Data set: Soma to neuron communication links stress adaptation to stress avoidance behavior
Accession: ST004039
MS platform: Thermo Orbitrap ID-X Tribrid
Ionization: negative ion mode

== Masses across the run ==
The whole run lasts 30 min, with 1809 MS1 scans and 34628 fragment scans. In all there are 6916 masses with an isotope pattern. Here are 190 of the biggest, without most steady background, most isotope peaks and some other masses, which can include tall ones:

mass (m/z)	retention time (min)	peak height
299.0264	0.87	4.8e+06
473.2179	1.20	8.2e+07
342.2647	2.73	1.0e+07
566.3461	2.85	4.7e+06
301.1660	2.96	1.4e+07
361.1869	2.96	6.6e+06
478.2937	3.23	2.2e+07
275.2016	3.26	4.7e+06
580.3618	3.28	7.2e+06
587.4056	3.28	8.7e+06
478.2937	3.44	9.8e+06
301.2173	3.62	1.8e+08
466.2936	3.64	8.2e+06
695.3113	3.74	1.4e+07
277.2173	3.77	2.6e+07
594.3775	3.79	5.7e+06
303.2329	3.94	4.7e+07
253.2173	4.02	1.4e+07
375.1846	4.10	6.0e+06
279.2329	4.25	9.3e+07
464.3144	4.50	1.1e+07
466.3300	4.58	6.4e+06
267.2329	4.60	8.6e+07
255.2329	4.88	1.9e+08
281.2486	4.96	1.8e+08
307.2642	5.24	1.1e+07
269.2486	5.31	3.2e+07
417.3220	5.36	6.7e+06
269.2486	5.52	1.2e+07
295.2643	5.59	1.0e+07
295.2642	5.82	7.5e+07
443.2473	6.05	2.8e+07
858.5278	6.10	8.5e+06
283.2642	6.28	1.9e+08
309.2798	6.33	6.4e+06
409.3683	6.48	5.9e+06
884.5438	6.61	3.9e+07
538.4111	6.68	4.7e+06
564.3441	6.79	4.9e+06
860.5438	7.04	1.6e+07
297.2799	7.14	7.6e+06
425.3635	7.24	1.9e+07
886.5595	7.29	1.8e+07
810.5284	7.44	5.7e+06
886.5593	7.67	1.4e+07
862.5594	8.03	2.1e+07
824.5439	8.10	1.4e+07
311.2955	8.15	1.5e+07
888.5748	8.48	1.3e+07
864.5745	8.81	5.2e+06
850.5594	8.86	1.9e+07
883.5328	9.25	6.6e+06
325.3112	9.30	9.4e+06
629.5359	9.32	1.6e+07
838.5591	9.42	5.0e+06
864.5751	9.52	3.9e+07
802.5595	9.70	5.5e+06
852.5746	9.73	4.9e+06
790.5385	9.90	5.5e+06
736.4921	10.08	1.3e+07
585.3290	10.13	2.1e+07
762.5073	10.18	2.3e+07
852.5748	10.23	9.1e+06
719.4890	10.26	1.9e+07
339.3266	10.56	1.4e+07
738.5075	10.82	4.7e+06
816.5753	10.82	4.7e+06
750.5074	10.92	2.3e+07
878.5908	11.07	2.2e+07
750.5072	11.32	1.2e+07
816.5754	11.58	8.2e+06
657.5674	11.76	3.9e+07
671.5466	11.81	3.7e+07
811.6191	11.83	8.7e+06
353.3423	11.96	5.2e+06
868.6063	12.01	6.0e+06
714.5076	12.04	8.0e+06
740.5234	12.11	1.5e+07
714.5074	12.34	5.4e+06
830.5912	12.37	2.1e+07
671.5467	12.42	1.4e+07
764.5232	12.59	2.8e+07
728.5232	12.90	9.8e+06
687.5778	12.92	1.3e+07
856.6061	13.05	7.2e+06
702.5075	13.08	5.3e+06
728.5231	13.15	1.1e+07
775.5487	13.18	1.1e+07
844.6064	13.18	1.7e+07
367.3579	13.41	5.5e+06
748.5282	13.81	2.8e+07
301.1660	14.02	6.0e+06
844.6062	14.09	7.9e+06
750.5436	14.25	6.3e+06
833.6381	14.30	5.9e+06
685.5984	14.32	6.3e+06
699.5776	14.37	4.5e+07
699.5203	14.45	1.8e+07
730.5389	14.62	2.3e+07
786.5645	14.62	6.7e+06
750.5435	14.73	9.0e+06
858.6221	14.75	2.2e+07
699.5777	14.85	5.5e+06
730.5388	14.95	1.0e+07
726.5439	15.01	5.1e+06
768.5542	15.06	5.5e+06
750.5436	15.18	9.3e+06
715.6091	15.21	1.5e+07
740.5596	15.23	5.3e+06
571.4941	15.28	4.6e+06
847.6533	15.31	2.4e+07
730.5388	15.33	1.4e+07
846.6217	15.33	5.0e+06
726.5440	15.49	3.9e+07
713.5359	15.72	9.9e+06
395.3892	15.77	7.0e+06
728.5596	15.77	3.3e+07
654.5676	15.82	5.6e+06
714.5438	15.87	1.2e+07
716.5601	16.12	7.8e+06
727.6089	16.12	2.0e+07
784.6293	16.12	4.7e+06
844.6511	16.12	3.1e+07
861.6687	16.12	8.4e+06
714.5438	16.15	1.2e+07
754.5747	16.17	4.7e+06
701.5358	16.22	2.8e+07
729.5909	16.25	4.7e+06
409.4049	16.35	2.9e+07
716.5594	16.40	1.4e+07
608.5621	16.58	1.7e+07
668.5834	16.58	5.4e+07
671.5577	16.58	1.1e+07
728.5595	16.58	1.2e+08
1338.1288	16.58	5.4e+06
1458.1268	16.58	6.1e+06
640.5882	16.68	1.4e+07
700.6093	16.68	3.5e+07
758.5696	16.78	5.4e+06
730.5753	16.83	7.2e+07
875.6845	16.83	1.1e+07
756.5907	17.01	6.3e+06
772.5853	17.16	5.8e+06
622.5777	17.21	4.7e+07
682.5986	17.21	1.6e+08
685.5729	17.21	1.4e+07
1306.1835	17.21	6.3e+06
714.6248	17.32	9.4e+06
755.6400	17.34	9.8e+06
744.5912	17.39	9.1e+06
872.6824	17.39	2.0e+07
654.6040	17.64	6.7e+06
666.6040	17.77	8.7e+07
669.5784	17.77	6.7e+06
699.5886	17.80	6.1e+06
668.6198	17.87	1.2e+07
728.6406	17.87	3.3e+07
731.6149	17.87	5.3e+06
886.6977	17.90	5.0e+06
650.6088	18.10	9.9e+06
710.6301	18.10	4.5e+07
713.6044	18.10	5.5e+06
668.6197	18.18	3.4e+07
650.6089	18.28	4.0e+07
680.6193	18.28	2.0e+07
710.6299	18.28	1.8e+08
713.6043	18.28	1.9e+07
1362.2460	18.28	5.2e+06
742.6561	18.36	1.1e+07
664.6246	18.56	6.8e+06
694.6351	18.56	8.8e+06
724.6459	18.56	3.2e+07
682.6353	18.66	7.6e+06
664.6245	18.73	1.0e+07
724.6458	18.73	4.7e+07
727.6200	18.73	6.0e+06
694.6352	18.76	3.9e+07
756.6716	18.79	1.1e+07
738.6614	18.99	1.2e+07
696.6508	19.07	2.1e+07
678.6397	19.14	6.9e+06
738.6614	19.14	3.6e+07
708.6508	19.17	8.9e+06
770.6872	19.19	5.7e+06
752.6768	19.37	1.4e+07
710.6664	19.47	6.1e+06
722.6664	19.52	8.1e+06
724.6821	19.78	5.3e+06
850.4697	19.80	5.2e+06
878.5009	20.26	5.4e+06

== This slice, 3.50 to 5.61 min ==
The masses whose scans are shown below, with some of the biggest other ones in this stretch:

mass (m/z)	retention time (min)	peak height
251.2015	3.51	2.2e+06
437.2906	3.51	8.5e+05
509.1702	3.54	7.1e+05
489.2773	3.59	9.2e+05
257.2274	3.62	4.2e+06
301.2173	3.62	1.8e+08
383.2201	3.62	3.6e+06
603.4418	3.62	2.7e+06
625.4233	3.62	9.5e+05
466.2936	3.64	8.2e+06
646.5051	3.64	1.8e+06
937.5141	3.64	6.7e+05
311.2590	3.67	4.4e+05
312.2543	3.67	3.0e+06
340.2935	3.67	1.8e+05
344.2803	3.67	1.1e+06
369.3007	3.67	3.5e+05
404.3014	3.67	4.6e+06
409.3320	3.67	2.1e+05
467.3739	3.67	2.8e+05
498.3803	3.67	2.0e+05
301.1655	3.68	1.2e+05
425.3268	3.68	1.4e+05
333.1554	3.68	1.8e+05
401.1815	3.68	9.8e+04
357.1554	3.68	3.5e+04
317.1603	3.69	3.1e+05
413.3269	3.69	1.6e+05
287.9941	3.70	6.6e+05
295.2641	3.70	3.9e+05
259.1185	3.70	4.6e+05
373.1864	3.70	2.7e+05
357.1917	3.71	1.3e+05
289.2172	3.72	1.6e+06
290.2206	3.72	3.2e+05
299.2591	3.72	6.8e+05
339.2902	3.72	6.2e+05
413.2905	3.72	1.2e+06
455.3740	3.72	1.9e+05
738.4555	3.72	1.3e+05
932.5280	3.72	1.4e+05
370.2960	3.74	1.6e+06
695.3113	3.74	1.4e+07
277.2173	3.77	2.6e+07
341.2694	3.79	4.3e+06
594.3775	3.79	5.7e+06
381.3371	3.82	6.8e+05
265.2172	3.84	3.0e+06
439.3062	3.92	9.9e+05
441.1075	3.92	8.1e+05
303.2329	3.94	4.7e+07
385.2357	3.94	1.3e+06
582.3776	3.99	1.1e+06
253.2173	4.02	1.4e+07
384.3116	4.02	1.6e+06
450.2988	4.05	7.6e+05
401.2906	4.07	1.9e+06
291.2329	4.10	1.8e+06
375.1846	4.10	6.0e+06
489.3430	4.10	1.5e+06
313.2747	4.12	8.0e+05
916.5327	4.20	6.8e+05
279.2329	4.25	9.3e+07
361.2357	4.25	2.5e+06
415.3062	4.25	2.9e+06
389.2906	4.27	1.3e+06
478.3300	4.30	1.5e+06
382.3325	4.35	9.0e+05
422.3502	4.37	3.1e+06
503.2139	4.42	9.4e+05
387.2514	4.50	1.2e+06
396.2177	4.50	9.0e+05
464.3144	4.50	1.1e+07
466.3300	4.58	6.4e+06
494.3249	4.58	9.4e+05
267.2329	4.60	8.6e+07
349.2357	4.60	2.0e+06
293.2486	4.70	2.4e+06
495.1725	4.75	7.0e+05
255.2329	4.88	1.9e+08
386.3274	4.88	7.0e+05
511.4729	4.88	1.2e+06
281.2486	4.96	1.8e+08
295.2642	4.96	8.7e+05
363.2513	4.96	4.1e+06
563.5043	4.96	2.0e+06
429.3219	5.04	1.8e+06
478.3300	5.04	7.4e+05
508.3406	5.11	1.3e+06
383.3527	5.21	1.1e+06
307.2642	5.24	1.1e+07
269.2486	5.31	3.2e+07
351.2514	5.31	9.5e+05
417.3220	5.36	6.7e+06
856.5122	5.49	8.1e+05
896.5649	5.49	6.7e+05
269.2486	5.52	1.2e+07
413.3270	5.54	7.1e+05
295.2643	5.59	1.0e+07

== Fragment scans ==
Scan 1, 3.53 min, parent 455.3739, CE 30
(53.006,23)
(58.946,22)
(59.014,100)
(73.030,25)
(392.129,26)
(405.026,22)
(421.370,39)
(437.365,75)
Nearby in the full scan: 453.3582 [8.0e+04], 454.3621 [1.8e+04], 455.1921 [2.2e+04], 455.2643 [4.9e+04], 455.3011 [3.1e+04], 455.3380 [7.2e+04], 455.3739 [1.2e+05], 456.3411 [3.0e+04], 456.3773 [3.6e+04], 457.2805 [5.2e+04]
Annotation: Ion formula C27H51O5-; adduct and structure open. The spectrum may be mixed.

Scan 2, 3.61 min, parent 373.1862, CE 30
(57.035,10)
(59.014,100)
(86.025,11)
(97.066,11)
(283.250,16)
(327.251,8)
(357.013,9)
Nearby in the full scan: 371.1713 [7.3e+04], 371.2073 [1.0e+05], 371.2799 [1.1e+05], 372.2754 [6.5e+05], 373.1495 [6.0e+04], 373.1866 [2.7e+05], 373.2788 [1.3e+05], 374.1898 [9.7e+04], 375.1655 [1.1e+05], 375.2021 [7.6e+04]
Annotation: Ion formula C18H29O8-; adduct and structure open.
Fragment ions: 97.066: C6H9O-; 59.014: C2H3O2-; 57.035: C3H5O-

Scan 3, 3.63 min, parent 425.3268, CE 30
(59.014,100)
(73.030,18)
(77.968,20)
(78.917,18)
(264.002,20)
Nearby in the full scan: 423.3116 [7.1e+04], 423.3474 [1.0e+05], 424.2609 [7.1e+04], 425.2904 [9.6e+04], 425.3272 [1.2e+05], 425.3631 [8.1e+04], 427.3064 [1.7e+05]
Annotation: Formula candidates: C25H45O5-, score 0.49. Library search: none. The spectrum may be mixed.

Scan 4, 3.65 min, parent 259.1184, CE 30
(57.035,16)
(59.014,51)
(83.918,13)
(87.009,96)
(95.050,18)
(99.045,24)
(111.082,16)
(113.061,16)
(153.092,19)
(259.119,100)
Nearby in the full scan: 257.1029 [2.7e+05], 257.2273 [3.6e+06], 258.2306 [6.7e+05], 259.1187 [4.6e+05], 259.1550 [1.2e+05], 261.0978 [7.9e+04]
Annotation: Ion formula C12H19O6-; adduct and structure open.
Fragment ions: 259.119: C12H19O6- precursor; 153.092: C9H13O2- (loss of C3H6O4); 113.061: C6H9O2- (loss of C6H10O4); 111.082: C7H11O- (loss of C5H8O5); 99.045: C5H7O2- (loss of C7H12O4); 95.050: C6H7O- (loss of C6H12O5); 87.009: C3H3O3- (loss of C9H16O3); 59.014: C2H3O2-; 57.035: C3H5O-

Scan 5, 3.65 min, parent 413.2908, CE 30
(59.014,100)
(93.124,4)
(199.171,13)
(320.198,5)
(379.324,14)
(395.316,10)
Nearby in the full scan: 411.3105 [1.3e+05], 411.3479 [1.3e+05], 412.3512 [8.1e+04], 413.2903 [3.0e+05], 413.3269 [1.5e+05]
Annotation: Ion formula probably C23H41O6-. This scan alone may not settle the call.
Fragment ions: 199.171: C12H23O2-; 59.014: C2H3O2-

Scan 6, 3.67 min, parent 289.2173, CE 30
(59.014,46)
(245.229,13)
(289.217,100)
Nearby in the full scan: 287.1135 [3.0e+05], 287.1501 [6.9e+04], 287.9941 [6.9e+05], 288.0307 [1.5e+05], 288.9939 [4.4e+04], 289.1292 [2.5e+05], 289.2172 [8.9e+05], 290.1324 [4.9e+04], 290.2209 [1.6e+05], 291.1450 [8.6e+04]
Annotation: Ion formula probably C19H29O2-.
Fragment ions: 289.217: C19H29O2- precursor; 59.014: C2H3O2-

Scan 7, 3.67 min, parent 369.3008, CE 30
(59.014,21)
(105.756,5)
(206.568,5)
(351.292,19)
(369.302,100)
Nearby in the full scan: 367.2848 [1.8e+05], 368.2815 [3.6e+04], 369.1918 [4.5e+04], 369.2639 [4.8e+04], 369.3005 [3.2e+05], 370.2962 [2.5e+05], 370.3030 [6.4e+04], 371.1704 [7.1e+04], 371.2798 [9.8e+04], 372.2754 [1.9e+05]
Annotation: Ion formula C22H41O4-; adduct and structure open.
Candidates for C22H42O4 [M-H]-, with the chance of each: 18% Docosanedioate, O=C(O)CCCCCCCCCCCCCCCCCCCCC(=O)O; 82% other
Fragment ions: 369.302: C22H41O4- precursor; 351.292: C22H39O3- (loss of H2O); 59.014: C2H3O2-

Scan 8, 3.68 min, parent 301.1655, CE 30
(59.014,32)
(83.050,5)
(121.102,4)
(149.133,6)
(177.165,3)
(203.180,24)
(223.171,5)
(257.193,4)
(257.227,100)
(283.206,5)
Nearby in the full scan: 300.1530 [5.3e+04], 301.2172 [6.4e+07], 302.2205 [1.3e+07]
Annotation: Ion formula C15H25O6-; adduct and structure open. This scan alone may not settle the call. The spectrum may be mixed.

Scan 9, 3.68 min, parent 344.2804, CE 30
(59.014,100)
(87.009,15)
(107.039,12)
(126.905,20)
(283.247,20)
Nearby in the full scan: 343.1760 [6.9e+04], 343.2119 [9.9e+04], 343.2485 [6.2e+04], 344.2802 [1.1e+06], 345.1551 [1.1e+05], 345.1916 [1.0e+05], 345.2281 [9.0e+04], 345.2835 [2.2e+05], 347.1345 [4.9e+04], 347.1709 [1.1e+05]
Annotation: Ion formula C19H38NO4-; adduct and structure open.
Fragment ions: 87.009: C3H3O3-; 59.014: C2H3O2-

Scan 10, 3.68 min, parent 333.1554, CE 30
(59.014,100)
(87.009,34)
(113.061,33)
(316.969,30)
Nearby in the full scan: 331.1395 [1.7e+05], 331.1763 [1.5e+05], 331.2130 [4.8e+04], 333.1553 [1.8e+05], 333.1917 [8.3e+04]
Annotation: Ion formula probably C15H25O8-.
Fragment ions: 113.061: C6H9O2-; 87.009: C3H3O3-; 59.014: C2H3O2-

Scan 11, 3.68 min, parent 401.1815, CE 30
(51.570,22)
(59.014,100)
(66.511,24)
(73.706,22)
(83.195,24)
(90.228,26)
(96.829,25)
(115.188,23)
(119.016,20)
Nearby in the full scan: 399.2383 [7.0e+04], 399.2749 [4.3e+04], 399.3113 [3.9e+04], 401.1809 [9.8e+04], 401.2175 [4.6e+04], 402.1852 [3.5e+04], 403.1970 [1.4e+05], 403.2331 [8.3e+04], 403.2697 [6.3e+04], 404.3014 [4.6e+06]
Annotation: Ion formula probably C19H29O9-. This scan alone may not settle the call. Some main peaks are unassigned, so the spectrum may be mixed.

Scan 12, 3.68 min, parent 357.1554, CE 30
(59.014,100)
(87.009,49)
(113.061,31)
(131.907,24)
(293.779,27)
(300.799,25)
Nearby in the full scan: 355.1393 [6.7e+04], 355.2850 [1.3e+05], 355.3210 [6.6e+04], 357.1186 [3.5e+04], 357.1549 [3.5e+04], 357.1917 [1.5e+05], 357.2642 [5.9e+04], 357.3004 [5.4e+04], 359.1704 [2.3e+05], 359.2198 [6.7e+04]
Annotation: Ion formula C17H25O8-; adduct and structure open.
Fragment ions: 113.061: C6H9O2-; 87.009: C3H3O3-; 59.014: C2H3O2-

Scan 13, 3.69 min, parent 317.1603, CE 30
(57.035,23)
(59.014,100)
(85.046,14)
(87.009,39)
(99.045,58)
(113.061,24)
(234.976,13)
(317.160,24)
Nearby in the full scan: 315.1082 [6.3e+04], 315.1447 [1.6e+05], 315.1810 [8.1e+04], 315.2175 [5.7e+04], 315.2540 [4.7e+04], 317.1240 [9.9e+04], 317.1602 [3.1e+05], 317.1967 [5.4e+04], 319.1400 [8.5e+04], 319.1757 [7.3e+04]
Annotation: Ion formula C15H25O7-; adduct and structure open.
Fragment ions: 317.160: C15H25O7- precursor; 113.061: C6H9O2-; 99.045: C5H7O2-; 87.009: C3H3O3-; 59.014: C2H3O2-; 57.035: C3H5O-

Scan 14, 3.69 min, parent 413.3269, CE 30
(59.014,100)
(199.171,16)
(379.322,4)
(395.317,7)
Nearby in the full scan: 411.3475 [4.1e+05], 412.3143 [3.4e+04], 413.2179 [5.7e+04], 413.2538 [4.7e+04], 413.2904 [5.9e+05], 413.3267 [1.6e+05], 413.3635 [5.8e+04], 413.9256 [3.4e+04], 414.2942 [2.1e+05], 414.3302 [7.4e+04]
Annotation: Ion formula C24H45O5-; adduct and structure open.
Fragment ions: 395.317: C24H43O4- (loss of H2O); 199.171: C12H23O2-; 59.014: C2H3O2-

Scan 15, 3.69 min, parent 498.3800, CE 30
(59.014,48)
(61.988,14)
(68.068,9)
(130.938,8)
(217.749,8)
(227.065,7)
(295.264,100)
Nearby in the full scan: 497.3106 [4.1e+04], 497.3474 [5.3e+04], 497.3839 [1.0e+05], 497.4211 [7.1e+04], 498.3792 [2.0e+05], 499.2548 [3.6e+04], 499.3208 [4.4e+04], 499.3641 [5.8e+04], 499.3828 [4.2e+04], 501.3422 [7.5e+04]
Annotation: Formula candidates: C28H52NO6-, score 0.82. Under C28H52NO6-: fragment formulas: 295.264 C19H35O2-, 59.014 C2H3O2-. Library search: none.

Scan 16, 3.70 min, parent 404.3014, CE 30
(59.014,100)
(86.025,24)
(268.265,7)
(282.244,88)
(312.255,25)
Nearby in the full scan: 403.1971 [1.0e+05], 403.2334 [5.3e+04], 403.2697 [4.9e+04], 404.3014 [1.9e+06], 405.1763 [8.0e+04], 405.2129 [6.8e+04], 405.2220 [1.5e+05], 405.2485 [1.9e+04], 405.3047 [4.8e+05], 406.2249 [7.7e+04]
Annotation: Ion formula C21H42NO6-; adduct and structure open. This ion alone may not settle the call.
Fragment ions: 312.255: C18H34NO3- (loss of C3H8O3); 282.244: C17H32NO2- (loss of C4H10O4); 268.265: C17H34NO- (loss of C4H8O5); 86.025: C3H4NO2-; 59.014: C2H3O2-

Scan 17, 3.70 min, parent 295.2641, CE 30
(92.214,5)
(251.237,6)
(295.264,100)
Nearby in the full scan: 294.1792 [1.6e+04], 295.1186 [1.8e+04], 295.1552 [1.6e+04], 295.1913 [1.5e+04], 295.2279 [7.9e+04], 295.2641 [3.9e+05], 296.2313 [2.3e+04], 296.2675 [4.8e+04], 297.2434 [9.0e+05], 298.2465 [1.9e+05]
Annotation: Ion formula probably C19H35O2-. This scan alone may not settle the call.
Fragment ions: 295.264: C19H35O2- precursor; 251.237: C17H31O- (loss of C2H4O)

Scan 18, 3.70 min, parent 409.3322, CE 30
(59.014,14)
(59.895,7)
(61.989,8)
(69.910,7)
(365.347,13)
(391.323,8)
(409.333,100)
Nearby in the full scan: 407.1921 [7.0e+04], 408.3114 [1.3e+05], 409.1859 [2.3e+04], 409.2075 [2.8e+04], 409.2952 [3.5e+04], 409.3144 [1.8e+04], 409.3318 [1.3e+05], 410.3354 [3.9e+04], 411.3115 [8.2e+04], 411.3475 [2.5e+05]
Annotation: Ion formula C25H45O4-; adduct and structure open. This scan alone may not settle the call.

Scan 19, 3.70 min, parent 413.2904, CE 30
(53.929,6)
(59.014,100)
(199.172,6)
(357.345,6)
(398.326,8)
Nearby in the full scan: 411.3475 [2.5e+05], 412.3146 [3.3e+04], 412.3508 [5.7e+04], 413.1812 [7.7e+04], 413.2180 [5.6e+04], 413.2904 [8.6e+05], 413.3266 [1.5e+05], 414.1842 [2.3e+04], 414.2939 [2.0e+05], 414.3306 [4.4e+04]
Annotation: Ion formula C23H41O6-; adduct and structure open.
Fragment ions: 59.014: C2H3O2-

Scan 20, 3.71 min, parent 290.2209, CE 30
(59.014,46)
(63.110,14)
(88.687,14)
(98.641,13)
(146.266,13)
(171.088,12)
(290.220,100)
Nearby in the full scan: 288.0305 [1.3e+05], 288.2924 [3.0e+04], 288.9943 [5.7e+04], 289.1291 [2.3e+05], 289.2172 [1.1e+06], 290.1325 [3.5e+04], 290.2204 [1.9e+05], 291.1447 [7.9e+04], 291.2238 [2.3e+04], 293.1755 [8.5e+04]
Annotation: Ion formula probably C19H29O2-. What was isolated is the M+1 isotope of that ion.

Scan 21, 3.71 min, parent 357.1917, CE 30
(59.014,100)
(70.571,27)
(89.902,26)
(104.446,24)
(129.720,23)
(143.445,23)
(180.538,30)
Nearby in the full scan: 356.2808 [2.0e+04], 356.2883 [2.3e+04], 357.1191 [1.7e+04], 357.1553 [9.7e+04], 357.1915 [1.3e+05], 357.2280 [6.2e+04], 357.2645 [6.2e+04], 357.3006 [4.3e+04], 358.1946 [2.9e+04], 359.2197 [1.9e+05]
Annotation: Ion formula C18H29O7-; adduct and structure open. This scan alone may not settle the call. Some main peaks are unassigned, so the spectrum may be mixed. The spectrum may be mixed.

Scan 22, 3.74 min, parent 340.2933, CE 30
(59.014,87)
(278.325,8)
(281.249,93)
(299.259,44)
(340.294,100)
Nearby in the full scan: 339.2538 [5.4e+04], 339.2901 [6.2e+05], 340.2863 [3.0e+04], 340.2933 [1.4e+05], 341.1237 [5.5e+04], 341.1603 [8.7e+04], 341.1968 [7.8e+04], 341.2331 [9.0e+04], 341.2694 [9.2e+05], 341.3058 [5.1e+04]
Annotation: Ion formula probably C21H39O3-. What was isolated is the M+1 isotope of that ion.

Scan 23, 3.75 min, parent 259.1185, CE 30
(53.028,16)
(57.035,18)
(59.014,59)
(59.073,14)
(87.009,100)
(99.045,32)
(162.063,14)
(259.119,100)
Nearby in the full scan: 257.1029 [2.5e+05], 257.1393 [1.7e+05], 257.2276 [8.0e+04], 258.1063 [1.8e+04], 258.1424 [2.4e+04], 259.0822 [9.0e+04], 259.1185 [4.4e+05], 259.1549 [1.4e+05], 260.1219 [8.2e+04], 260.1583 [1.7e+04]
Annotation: Ion formula C12H19O6-; adduct and structure open.
Fragment ions: 259.119: C12H19O6- precursor; 99.045: C5H7O2- (loss of C7H12O4); 87.009: C3H3O3- (loss of C9H16O3); 59.014: C2H3O2-; 57.035: C3H5O-

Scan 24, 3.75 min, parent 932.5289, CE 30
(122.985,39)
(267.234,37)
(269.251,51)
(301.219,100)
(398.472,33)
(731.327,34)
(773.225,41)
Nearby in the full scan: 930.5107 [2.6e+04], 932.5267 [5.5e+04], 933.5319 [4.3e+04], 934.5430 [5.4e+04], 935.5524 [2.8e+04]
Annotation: Ion formula probably C48H80NNaO13P-. This ion alone may not settle the call.

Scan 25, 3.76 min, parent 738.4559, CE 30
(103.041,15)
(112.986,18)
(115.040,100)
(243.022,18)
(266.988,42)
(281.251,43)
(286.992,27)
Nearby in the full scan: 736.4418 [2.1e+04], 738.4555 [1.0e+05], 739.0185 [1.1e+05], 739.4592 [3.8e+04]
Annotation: Ion formula probably C36H69NO12P-. This ion alone may not settle the call. The spectrum may be mixed.

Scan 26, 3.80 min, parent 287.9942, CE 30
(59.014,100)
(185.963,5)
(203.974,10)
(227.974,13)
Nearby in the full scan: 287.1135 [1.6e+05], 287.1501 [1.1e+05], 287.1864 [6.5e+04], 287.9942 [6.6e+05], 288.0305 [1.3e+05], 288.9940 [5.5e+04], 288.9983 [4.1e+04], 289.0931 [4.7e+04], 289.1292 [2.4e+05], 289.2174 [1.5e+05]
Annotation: Losses from the precursor: C2H4O2 to 227.974. Formula candidates: C6H11NO8PS-, score 0.38. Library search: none.

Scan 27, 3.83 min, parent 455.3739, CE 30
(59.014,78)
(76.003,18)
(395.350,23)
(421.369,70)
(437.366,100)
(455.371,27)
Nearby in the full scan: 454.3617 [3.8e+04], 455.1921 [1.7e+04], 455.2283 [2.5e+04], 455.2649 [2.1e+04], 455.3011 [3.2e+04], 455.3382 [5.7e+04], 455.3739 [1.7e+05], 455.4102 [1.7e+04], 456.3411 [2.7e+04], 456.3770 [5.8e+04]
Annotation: Ion formula C27H51O5-; adduct and structure open. The spectrum may be mixed.

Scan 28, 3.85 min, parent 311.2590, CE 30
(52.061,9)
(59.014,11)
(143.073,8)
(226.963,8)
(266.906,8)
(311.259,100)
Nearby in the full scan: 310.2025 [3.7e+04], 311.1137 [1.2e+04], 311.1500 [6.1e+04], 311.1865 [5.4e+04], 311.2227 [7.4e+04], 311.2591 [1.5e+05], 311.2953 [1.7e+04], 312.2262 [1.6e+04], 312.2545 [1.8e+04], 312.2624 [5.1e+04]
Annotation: Ion formula probably C19H35O3-. The spectrum may be mixed.

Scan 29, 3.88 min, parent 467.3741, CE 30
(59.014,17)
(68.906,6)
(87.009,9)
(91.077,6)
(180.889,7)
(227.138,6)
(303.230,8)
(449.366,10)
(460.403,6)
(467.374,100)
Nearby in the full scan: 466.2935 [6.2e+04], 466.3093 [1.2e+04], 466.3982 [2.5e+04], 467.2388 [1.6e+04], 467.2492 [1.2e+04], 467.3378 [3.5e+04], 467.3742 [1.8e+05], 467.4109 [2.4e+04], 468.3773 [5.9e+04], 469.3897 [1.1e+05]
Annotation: Ion formula probably C28H51O5-. This scan alone may not settle the call.

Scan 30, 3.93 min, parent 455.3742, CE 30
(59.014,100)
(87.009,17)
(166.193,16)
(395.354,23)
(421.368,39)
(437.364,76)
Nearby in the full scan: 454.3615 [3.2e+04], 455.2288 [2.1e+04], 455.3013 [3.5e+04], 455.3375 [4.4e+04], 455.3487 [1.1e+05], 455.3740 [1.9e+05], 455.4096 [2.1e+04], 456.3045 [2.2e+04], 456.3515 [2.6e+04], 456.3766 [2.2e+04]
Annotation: Ion formula C27H51O5-; adduct and structure open.
Fragment ions: 437.364: C27H49O4- (loss of H2O); 395.354: C25H47O3- (loss of C2H4O2); 87.009: C3H3O3-; 59.014: C2H3O2-

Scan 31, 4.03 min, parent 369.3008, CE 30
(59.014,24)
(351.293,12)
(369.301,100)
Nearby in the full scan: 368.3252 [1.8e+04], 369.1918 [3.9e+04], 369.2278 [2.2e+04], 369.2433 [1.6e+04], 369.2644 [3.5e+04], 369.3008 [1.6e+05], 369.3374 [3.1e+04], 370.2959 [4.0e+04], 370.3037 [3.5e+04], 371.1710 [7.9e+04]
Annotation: Ion formula C22H41O4-; adduct and structure open.
Candidates for C22H42O4 [M-H]-, with the chance of each: 18% Docosanedioate, O=C(O)CCCCCCCCCCCCCCCCCCCCC(=O)O; 82% other
Fragment ions: 369.301: C22H41O4- precursor; 59.014: C2H3O2-

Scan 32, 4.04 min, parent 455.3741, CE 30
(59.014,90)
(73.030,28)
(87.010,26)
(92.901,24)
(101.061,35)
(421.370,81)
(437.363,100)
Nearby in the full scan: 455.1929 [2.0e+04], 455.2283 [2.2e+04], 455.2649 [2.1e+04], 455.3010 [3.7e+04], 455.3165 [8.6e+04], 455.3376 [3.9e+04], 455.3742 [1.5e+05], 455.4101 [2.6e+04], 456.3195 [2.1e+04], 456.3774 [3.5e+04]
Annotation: Ion formula C27H51O5-; adduct and structure open.
Fragment ions: 437.363: C27H49O4- (loss of H2O); 101.061: C5H9O2-; 73.030: C3H5O2-; 59.014: C2H3O2-

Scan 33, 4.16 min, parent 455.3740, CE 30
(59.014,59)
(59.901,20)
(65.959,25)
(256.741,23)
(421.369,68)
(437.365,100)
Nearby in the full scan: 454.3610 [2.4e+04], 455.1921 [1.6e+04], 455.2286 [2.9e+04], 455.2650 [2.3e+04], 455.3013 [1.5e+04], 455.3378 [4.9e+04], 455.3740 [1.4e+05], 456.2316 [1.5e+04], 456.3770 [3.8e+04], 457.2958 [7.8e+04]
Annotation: Ion formula probably C27H51O5-.
Fragment ions: 437.365: C27H49O4- (loss of H2O); 59.014: C2H3O2-

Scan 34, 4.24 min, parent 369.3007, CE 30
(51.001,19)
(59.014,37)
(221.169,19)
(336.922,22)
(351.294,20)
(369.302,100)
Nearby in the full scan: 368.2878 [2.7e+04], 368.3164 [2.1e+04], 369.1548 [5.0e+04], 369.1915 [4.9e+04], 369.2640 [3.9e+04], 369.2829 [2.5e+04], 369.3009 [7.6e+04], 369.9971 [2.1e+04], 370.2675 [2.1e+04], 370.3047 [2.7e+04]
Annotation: Ion formula C22H41O4-; adduct and structure open. The spectrum may be mixed.

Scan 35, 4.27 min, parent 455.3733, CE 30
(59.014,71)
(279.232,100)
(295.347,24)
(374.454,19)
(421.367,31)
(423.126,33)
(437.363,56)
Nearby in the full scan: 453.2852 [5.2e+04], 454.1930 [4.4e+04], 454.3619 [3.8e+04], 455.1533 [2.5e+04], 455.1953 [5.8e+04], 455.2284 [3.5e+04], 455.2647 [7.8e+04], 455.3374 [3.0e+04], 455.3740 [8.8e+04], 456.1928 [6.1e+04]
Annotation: Ion formula probably C27H51O5-. The spectrum may be mixed.
Fragment ions: 437.363: C27H49O4- (loss of H2O); 279.232: C18H31O2- (loss of C9H20O3); 59.014: C2H3O2-

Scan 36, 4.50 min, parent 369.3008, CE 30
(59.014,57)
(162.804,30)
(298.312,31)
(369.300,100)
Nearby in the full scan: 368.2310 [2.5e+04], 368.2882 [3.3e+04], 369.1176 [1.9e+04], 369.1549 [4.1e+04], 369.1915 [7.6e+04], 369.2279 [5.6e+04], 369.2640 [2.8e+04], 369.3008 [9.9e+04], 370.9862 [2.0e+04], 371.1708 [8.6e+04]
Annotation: Ion formula C22H41O4-; adduct and structure open. The spectrum may be mixed.

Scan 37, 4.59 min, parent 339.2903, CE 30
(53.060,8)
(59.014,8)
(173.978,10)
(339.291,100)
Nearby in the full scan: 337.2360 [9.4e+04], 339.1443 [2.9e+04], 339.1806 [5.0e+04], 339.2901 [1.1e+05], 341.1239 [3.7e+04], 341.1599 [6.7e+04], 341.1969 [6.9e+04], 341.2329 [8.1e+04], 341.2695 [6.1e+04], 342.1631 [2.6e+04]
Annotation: Ion formula probably C21H39O3-. This scan alone may not settle the call.

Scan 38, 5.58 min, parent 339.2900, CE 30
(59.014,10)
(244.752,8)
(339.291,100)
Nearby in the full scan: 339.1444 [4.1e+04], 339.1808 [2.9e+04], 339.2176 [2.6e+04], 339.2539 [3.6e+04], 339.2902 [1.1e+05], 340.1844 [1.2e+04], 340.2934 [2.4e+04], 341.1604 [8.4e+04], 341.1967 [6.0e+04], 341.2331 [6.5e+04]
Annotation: Ion formula probably C21H39O3-. This scan alone may not settle the call. The spectrum may be mixed.
Fragment ions: 339.291: C21H39O3- precursor; 59.014: C2H3O2-

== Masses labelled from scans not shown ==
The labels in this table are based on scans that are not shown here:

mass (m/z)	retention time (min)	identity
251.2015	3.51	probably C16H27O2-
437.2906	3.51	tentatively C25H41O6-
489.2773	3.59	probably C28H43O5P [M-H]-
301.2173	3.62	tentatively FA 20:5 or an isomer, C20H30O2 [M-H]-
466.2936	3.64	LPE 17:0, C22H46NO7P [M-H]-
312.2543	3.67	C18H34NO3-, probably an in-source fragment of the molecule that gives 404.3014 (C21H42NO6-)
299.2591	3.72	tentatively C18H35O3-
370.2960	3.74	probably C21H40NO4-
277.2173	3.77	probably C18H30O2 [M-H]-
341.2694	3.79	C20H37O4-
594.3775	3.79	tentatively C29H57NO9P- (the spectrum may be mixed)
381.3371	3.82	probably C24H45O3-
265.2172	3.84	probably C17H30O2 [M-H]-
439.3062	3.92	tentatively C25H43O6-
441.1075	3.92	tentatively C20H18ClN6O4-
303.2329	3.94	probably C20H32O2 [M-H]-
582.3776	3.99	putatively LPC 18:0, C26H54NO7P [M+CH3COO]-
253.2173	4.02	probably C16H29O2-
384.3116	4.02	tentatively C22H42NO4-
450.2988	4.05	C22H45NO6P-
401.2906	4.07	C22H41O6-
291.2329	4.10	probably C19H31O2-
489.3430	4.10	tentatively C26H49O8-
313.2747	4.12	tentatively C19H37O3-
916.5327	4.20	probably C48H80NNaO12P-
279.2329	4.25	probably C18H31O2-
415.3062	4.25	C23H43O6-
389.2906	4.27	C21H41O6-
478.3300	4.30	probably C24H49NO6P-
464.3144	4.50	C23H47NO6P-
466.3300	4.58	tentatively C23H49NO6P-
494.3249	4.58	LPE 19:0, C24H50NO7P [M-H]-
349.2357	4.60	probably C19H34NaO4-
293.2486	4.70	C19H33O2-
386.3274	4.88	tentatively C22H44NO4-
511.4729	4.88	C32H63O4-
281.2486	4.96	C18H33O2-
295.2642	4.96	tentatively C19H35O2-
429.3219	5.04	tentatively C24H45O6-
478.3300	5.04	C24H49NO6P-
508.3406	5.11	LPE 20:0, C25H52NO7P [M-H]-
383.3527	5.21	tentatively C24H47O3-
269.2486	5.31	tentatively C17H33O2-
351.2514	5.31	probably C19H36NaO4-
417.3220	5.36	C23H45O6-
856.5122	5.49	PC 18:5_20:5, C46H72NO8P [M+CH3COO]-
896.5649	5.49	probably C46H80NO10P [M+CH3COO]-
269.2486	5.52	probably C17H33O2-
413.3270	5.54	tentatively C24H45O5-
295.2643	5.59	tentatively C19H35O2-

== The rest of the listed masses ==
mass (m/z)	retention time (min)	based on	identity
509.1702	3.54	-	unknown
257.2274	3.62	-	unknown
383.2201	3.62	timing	probably [M-H+CH3COONa]- of the molecule that gives 301.2173 (tentatively FA 20:5 or an isomer)
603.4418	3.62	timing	probably [2M-H]- of the molecule that gives 301.2173 (tentatively FA 20:5 or an isomer)
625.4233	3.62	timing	probably [2M+Na-2H]- of the molecule that gives 301.2173 (tentatively FA 20:5 or an isomer)
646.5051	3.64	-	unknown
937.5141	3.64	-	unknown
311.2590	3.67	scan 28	tentatively C19H35O3- (the spectrum may be mixed)
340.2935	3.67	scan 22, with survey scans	probably an isotope peak of 339.2902
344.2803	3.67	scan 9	C19H38NO4-
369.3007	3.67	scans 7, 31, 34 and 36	C22H41O4-
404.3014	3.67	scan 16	probably C21H42NO6-
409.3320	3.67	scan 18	probably C25H45O4-
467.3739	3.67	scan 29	tentatively C28H51O5-
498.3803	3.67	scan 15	unknown
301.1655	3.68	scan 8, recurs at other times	probably C15H25O6- (the spectrum may be mixed) (perhaps background, or a peak's tail)
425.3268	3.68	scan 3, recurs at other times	unknown (perhaps background, or a peak's tail)
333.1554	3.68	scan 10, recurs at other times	tentatively C15H25O8- (perhaps background, or a peak's tail)
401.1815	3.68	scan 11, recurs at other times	tentatively C19H29O9- (the spectrum may be mixed) (perhaps background, or a peak's tail)
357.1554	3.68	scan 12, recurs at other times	C17H25O8- (perhaps background, or a peak's tail)
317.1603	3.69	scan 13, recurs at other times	C15H25O7- (perhaps background, or a peak's tail)
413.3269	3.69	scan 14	C24H45O5-
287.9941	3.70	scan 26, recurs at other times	unknown (perhaps background, or a peak's tail)
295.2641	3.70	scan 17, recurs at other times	tentatively C19H35O2- (perhaps background, or a peak's tail)
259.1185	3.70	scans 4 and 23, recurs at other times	C12H19O6- (perhaps background, or a peak's tail)
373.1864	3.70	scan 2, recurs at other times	C18H29O8- (perhaps background, or a peak's tail)
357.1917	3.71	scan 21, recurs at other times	probably C18H29O7- (the spectrum may be mixed) (perhaps background, or a peak's tail)
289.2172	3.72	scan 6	tentatively C19H29O2-
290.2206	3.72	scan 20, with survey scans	probably an isotope peak of 289.2172
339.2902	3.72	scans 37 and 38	tentatively C21H39O3-
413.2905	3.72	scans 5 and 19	tentatively C23H41O6-
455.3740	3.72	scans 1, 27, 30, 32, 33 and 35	probably C27H51O5- (the spectrum may be mixed)
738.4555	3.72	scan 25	tentatively C36H69NO12P- (the spectrum may be mixed)
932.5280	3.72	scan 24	tentatively C48H80NNaO13P-
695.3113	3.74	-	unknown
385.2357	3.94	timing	probably [M-H+CH3COONa]- of the molecule that gives 303.2329 (C20H32O2)
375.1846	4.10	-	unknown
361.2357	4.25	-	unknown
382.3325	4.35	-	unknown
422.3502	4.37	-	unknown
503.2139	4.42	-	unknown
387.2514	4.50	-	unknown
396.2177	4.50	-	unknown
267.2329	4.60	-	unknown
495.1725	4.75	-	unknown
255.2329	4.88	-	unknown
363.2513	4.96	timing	probably [M-H+CH3COONa]- of the molecule that gives 281.2486 (C18H34O2)
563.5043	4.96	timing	probably [2M-H]- of the molecule that gives 281.2486 (C18H34O2)
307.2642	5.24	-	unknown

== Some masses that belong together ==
- At 3.62 min, 4 masses probably come from one molecule, tentatively FA 20:5 or an isomer (C20H30O2): 301.2173 [M-H]-, 383.2201 [M-H+CH3COONa]-, 603.4418 [2M-H]- and 625.4233 [2M+Na-2H]-.
- At 3.94 min, 2 masses probably come from one molecule, C20H32O2: 303.2329 [M-H]- and 385.2357 [M-H+CH3COONa]-.
- At 4.96 min, 3 masses probably come from one molecule, C18H34O2: 281.2486 [M-H]-, 363.2513 [M-H+CH3COONa]- and 563.5043 [2M-H]-.